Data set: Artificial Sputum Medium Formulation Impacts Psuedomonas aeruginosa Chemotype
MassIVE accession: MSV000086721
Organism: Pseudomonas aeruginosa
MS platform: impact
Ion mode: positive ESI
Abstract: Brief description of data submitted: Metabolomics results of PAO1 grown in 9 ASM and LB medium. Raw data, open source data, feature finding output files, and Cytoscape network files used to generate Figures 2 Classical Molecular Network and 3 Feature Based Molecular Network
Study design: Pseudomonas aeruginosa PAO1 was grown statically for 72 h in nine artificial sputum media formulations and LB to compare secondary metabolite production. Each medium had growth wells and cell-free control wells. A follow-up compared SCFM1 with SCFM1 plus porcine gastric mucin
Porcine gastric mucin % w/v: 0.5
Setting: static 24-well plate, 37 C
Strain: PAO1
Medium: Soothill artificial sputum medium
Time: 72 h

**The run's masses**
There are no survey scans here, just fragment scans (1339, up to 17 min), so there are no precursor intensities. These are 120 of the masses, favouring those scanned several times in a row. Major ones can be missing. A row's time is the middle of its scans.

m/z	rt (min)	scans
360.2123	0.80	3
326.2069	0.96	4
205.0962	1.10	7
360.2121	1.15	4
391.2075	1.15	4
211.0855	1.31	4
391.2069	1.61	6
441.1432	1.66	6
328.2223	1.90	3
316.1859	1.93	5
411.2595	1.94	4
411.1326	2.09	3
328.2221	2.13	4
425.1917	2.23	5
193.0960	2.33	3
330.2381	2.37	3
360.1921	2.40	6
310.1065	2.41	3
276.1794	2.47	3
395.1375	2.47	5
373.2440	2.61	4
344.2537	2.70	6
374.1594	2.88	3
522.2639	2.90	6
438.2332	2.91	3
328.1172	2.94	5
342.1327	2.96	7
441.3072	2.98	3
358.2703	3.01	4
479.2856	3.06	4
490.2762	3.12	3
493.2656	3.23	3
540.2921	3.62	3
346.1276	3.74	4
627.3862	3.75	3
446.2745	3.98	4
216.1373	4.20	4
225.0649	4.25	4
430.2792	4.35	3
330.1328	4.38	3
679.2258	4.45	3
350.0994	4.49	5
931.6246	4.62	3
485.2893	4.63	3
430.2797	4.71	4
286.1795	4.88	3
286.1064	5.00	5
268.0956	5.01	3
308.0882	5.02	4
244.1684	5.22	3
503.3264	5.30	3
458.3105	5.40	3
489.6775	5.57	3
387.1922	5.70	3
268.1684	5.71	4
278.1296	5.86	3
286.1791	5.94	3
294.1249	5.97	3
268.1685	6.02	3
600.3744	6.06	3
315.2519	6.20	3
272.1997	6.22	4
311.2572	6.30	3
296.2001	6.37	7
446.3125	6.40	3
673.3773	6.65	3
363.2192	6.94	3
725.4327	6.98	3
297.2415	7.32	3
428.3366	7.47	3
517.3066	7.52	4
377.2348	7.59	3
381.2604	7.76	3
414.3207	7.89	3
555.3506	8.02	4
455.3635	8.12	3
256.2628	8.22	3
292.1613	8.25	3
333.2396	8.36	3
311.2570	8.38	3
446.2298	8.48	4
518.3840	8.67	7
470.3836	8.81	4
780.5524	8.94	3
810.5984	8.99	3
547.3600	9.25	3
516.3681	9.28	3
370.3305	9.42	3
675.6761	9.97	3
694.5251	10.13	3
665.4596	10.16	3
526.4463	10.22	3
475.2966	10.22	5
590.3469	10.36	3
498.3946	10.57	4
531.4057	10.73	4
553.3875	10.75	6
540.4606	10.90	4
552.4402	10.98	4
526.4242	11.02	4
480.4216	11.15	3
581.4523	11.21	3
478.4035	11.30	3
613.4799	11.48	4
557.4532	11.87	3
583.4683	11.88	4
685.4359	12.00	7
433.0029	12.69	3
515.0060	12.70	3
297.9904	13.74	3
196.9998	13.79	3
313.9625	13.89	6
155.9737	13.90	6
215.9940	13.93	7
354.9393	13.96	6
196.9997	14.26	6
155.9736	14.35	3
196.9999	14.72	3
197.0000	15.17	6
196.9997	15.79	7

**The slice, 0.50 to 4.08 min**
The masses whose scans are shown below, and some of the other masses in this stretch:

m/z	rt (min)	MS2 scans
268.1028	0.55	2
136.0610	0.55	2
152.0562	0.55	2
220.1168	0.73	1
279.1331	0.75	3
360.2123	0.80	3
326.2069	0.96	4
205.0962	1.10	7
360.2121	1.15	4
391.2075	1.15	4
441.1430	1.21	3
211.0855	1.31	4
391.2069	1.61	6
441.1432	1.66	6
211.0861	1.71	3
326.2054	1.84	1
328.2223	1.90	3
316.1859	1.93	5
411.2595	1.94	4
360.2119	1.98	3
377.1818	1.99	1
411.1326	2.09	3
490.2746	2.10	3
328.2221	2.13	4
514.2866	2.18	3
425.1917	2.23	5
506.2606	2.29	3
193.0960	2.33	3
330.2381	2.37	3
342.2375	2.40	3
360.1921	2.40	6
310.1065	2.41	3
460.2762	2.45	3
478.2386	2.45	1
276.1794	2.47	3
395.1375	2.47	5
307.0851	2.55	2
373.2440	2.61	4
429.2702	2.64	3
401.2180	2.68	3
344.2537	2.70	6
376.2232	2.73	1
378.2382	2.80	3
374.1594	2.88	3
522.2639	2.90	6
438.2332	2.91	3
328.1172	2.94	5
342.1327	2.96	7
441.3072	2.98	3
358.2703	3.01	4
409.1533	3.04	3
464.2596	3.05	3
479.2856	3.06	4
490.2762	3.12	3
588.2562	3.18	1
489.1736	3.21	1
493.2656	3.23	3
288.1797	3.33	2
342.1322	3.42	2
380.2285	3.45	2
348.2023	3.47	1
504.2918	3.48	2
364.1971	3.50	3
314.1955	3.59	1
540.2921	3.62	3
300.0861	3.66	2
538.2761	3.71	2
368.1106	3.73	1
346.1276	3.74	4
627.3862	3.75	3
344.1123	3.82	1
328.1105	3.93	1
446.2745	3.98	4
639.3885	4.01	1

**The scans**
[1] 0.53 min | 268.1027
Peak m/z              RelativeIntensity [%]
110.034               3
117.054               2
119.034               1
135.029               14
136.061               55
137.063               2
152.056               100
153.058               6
Assigned ions: 152.056 C5H6N5O+, 135.029 C5H3N4O+. Likely formula C10H13N5O4 ([M+H]+, ion C10H14N5O4+).
Chance of each structure for C10H13N5O4 [M+H]+:
- 0.20 2'-Deoxyguanosine, N=c1nc(O)c2ncn(C3CC(O)C(CO)O3)c2[nH]1
- 0.06 Nc1nc(=O)c2ncn(C3OC(CO)CC3O)c2[nH]1
- 0.04 Oxetanocin G, N=c1nc(O)c2ncn(C3OC(CO)C3CO)c2[nH]1
- 0.70 not listed

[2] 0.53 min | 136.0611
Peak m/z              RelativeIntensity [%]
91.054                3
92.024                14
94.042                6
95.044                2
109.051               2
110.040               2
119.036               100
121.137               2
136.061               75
Ion formula C5H6N5+; adduct and structure open. Class: Imidazopyrimidines.

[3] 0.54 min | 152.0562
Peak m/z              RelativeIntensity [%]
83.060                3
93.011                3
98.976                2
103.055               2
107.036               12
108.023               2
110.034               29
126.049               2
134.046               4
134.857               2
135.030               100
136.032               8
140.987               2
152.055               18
Peaks explained: 135.030 C5H3N4O+, 134.046 C5H4N5+, 110.034 C4H4N3O+, 107.036 C4H3N4+. Ion formula C5H6N5O+; adduct and structure open. Class: Imidazopyrimidines.

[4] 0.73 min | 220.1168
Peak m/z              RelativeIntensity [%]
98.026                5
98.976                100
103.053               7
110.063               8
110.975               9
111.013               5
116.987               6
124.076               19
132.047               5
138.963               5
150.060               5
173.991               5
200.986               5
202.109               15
Ion formula probably C9H18NO5+. This spectrum alone may not be enough to confirm it. Much of the strong signal is not assigned to this ion.

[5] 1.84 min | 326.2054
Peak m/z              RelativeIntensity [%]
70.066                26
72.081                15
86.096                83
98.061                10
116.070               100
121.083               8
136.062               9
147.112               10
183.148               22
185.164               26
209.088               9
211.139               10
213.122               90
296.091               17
Peaks explained: 213.122 C10H17N2O3+, 116.070 C5H10NO2+. Likely formula C16H27N3O4 ([M+H]+, ion C16H28N3O4+).
Chance of each structure for C16H27N3O4 [M+H]+:
- 0.12 Ile-Pro-Pro, CCC(C)C(N)C(=O)N1CCCC1C(=O)N1CCCC1C(=O)O
- 0.11 Leu-Pro-Pro, CC(C)CC(N)C(=O)N1CCCC1C(=O)N1CCCC1C(=O)O
- 0.77 not listed

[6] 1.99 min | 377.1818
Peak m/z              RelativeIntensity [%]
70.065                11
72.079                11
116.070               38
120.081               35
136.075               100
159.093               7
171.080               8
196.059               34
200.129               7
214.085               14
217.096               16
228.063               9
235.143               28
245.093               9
[M+H]+ of C18H24N4O5; a weak lead is Phe-Asn-Pro, NC(=O)CC(NC(=O)C(N)Cc1ccccc1)C(=O)N1CCCC1C(=O)O or something close to it. Class: Carboxylic acids and derivatives. A better scan would help confirm this.

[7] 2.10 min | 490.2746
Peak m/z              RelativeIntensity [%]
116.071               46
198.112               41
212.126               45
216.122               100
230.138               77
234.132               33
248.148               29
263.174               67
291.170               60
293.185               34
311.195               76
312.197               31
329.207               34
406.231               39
Assigned product ions: 311.195 C16H27N2O4+, 230.138 C11H20NO4+, 216.122 C10H18NO4+. Likely formula C22H39N3O9 ([M+H]+, ion C22H40N3O9+). Class: Carboxylic acids and derivatives.

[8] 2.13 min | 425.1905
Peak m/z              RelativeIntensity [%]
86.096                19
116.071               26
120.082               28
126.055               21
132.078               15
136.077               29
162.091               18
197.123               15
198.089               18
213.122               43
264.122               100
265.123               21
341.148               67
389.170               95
Assigned product ions: 389.170 C20H25N2O6+, 341.148 C19H21N2O4+, 264.122 C14H18NO4+. Likely formula C20H28N2O8 ([M+H]+, ion C20H29N2O8+). Class: Carboxylic acids and derivatives.
Chance of each structure for C20H28N2O8 [M+H]+:
- 0.19 O=C(CNC(Cc1ccccc1)C(=O)N1CCCC1C(=O)O)C(O)C(O)C(O)CO (in silico)
- 0.04 O=C(O)C1CCCN1C(=O)C(Cc1ccccc1)NCC1(O)OC(CO)C(O)C1O (in silico)
- 0.77 not listed

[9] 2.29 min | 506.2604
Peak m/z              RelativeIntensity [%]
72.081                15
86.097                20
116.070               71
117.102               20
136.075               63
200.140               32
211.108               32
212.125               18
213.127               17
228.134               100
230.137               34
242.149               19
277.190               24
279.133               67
Fragments: 279.133 C14H19N2O4+, 228.134 C10H18N3O3+, 136.075 C8H10NO+, 116.070 C5H10NO2+. Likely formula C24H35N5O7 ([M+H]+, ion C24H36N5O7+).
Chance of each structure for C24H35N5O7 [M+H]+:
- 0.22 CC(C)C(N)C(=O)NC(CCC(N)=O)C(=O)NC(Cc1ccc(O)cc1)C(=O)N1CCCC1C(=O)O (in silico)
- 0.78 not listed

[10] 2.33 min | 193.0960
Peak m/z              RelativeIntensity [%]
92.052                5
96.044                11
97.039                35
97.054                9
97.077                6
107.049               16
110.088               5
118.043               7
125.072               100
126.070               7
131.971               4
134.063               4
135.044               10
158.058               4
Peaks explained: 125.072 C6H9N2O+, 107.049 C7H7O+, 97.039 C4H5N2O+, 96.044 C5H6NO+. Ion formula C10H13N2O2+; adduct and structure open.
Chance of each structure for C10H12N2O2 [M+H]+:
- 0.45 Azetidomonamide B, CC=CC(=O)NC1=CC(=O)C2CCN12
- 0.55 not listed

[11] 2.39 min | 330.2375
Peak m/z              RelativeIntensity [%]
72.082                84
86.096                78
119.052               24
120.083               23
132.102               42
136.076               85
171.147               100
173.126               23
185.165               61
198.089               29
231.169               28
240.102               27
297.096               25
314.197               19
Peaks explained: 171.147 C9H19N2O+, 136.076 C8H10NO+, 86.096 C5H12N+, 72.082 C4H10N+. Likely formula C16H31N3O4 ([M+H]+, ion C16H32N3O4+).

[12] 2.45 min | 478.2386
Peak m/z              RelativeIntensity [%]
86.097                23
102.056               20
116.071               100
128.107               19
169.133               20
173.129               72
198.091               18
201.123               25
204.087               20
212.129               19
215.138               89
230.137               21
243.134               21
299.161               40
Likely formula C20H35N3O10 ([M+H]+, ion C20H36N3O10+).

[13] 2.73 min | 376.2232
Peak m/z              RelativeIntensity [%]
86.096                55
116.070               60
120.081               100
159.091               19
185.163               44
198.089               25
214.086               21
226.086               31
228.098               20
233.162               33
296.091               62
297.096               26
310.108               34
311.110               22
Assigned ions: 233.162 C14H21N2O+, 198.089 C13H12NO+, 185.163 C10H21N2O+, 120.081 C8H10N+, 116.070 C5H10NO2+, 86.096 C5H12N+. Ion formula probably C20H30N3O4+.
Chance of each structure for C20H29N3O4 [M+H]+:
- 0.32 Leu-Phe-Pro, CC(C)CC(N)C(=O)NC(Cc1ccccc1)C(=O)N1CCCC1C(=O)O
- 0.10 Ile-Phe-Pro, CCC(C)C(N)C(=O)NC(Cc1ccccc1)C(=O)N1CCCC1C(=O)O
- 0.03 Phe-Ile-Pro, CCC(C)C(NC(=O)C(N)Cc1ccccc1)C(=O)N1CCCC1C(=O)O
- 0.55 not listed

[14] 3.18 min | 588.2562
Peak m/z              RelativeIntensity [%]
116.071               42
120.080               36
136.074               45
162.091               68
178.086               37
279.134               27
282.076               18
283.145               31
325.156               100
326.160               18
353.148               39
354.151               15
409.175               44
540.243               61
Fragments with one fitting formula: 116.071 C5H10NO2+. Tentative formulas, best first: C27H43NO11P+, score 0.18. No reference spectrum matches.

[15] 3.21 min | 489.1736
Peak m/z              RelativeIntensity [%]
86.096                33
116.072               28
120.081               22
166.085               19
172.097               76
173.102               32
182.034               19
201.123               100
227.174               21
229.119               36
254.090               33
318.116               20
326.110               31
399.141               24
Fragments with one fitting formula: 120.081 C8H10N+, 86.096 C5H12N+. Possible markers: 120.081 (phenylalanine immonium), 86.096 (leucine or isoleucine immonium). Formula: undetermined. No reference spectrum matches.

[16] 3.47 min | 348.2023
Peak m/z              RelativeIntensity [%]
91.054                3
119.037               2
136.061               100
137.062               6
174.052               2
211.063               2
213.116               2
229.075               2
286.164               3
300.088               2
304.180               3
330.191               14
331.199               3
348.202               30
Neutral losses: H2O to 330.191. Peaks explained: 330.191 C17H24N5O2+, 136.061 C5H6N5+. Likely formula C17H25N5O3 ([M+H]+, ion C17H26N5O3+).
Chance of each structure for C17H25N5O3 [M+H]+:
- 0.16 O=C(O)CCCCCCCCCCC(=O)Nc1ncnc2nc[nH]c12 (in silico)
- 0.84 not listed

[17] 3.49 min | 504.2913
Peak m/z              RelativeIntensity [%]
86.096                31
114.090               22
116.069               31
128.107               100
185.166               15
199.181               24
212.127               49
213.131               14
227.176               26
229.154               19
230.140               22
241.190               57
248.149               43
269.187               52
Likely formula C23H41N3O9 ([M+H]+, ion C23H42N3O9+). A better scan would help confirm this.

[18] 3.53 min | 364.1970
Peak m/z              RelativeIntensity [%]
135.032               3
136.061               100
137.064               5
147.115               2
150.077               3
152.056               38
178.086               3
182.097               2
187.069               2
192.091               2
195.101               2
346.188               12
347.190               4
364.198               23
Neutral losses: H2O to 346.188. Assigned product ions: 346.188 C17H24N5O3+, 152.056 C5H6N5O+. Likely formula C17H25N5O4 ([M+H]+, ion C17H26N5O4+).

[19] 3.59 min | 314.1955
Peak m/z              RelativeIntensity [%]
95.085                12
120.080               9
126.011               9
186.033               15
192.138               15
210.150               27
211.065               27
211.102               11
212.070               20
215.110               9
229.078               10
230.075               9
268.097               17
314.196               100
Formula: undetermined. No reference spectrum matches.

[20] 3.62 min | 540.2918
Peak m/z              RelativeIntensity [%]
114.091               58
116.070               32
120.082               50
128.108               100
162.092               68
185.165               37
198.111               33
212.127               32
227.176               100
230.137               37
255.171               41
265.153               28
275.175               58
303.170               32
Fragments with one fitting formula: 128.108 C7H14NO+, 116.070 C5H10NO2+. Formula: undetermined. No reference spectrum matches.

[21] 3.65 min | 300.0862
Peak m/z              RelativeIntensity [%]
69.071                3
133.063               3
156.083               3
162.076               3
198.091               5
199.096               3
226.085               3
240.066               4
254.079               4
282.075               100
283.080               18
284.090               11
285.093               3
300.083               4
Neutral losses: H2O to 282.075. Fragments: 282.075 C16H12NO4+, 254.079 C15H12NO3+, 240.066 C14H10NO3+, 198.091 C13H12NO+. Likely formula C16H13NO5 ([M+H]+, ion C16H14NO5+).

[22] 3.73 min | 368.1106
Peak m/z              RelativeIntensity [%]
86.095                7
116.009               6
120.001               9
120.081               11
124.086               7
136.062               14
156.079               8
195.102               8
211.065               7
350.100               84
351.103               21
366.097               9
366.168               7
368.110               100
Neutral losses: H2O to 350.100. Ion formula probably C20H18NO6+. A better scan would help confirm this.

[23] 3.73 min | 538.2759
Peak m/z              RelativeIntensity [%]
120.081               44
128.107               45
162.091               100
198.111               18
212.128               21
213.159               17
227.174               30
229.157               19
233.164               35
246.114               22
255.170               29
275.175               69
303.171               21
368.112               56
Fragments: 275.175 C16H23N2O2+, 233.164 C14H21N2O+, 227.174 C12H23N2O2+, 162.091 C10H12NO+, 128.107 C7H14NO+, 120.081 C8H10N+. Ion formula probably C26H40N3O9+.
Chance of each structure for C26H39N3O9 [M+H]+:
- 0.12 CC(C)CC(NC(=O)C(Cc1ccccc1)NCC(=O)C(O)C(O)C(O)CO)C(=O)N1CCCC1C(=O)O (in silico)
- 0.88 not listed

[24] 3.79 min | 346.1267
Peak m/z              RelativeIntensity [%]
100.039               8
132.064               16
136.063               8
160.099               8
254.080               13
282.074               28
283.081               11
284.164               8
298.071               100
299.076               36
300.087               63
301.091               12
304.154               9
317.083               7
Neutral losses: C2H6O to 300.087. Peaks explained: 300.087 C16H14NO5+, 298.071 C16H12NO5+, 282.074 C16H12NO4+, 132.064 C5H10NO3+. Ion formula probably C18H20NO6+.

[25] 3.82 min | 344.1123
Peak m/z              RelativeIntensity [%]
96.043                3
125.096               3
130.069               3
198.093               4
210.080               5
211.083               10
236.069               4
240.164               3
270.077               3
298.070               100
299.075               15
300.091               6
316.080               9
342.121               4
Reads as metal adduct ion.

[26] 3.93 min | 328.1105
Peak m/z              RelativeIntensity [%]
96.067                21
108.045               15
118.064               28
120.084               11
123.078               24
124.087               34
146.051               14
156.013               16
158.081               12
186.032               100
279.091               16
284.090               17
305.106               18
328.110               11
Formula: undetermined. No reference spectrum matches.

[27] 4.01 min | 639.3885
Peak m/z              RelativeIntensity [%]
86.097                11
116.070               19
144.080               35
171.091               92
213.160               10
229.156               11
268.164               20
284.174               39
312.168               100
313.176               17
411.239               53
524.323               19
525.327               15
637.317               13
Fragments with one fitting formula: 116.070 C5H10NO2+, 86.097 C5H12N+. Formula: undetermined. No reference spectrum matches.

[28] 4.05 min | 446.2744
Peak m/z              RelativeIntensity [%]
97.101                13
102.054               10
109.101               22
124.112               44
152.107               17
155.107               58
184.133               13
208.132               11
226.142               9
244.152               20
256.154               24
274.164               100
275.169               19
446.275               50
Tentative formulas, best first: C22H40NO8+, score 0.82. Assuming C22H40NO8+: fragments: 274.164 C13H24NO5+, 155.107 C9H15O2+, 124.112 C8H14N+. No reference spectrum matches.

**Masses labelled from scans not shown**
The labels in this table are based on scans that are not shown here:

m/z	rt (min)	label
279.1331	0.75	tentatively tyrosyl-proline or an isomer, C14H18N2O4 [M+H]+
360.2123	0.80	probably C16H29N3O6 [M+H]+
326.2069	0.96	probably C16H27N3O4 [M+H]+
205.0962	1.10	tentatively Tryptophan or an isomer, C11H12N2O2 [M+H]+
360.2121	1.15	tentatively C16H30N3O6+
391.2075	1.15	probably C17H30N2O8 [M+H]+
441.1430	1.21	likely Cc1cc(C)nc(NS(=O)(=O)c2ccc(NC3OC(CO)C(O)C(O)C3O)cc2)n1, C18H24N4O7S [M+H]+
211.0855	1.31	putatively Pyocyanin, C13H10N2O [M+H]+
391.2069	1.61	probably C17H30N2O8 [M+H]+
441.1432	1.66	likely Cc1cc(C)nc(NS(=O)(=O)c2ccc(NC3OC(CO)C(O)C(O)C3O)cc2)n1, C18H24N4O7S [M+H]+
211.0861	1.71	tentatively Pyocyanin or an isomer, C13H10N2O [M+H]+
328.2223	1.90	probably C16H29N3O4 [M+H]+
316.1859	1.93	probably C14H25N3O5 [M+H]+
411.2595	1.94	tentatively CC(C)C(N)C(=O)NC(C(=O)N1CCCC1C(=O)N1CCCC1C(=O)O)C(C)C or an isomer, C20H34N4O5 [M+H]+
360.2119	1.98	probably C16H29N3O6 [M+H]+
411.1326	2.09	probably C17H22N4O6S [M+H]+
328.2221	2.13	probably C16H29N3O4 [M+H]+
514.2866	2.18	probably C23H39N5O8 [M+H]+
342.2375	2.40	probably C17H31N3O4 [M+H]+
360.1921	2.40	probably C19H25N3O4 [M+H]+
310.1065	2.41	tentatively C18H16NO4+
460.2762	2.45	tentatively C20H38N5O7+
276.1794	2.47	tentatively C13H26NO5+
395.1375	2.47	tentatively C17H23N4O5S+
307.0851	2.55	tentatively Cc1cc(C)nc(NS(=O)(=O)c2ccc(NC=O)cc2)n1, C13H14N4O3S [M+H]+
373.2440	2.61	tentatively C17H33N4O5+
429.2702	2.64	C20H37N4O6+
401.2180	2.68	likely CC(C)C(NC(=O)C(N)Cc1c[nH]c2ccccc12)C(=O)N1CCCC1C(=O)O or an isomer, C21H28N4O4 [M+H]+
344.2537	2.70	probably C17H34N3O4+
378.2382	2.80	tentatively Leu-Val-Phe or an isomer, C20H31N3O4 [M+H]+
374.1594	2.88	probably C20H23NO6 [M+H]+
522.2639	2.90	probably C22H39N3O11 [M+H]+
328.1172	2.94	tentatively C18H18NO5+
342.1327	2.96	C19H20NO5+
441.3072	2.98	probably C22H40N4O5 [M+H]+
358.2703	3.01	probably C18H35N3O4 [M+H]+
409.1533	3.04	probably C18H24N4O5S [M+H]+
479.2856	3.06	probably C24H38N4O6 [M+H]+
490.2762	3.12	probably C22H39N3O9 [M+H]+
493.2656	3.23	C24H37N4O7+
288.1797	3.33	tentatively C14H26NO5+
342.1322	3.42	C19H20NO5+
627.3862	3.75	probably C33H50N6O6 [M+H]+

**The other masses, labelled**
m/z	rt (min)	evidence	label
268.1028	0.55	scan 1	probably C10H13N5O4 [M+H]+
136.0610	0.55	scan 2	C5H6N5+
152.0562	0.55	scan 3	C5H6N5O+
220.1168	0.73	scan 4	tentatively C9H18NO5+ (the spectrum may be mixed)
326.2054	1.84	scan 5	probably C16H27N3O4 [M+H]+
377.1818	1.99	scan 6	tentatively Phe-Asn-Pro or an isomer, C18H24N4O5 [M+H]+
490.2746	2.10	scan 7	probably C22H39N3O9 [M+H]+
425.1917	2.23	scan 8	probably C20H28N2O8 [M+H]+
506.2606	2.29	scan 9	probably C24H35N5O7 [M+H]+
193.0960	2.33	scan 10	C10H13N2O2+
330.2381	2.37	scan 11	probably C16H31N3O4 [M+H]+
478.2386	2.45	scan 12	probably C20H35N3O10 [M+H]+
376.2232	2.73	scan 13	tentatively C20H30N3O4+
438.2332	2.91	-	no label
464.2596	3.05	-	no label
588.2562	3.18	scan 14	no label
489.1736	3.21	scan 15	no label
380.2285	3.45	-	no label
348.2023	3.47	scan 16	probably C17H25N5O3 [M+H]+
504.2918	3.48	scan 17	probably C23H41N3O9 [M+H]+
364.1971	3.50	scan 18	probably C17H25N5O4 [M+H]+
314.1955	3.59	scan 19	no label
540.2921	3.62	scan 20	no label
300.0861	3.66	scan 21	probably C16H13NO5 [M+H]+
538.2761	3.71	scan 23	tentatively C26H40N3O9+
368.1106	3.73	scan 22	tentatively C20H18NO6+
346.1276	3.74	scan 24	tentatively C18H20NO6+
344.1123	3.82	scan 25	probably a metal adduct ion
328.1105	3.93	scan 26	no label
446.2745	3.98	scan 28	no label
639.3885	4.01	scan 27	no label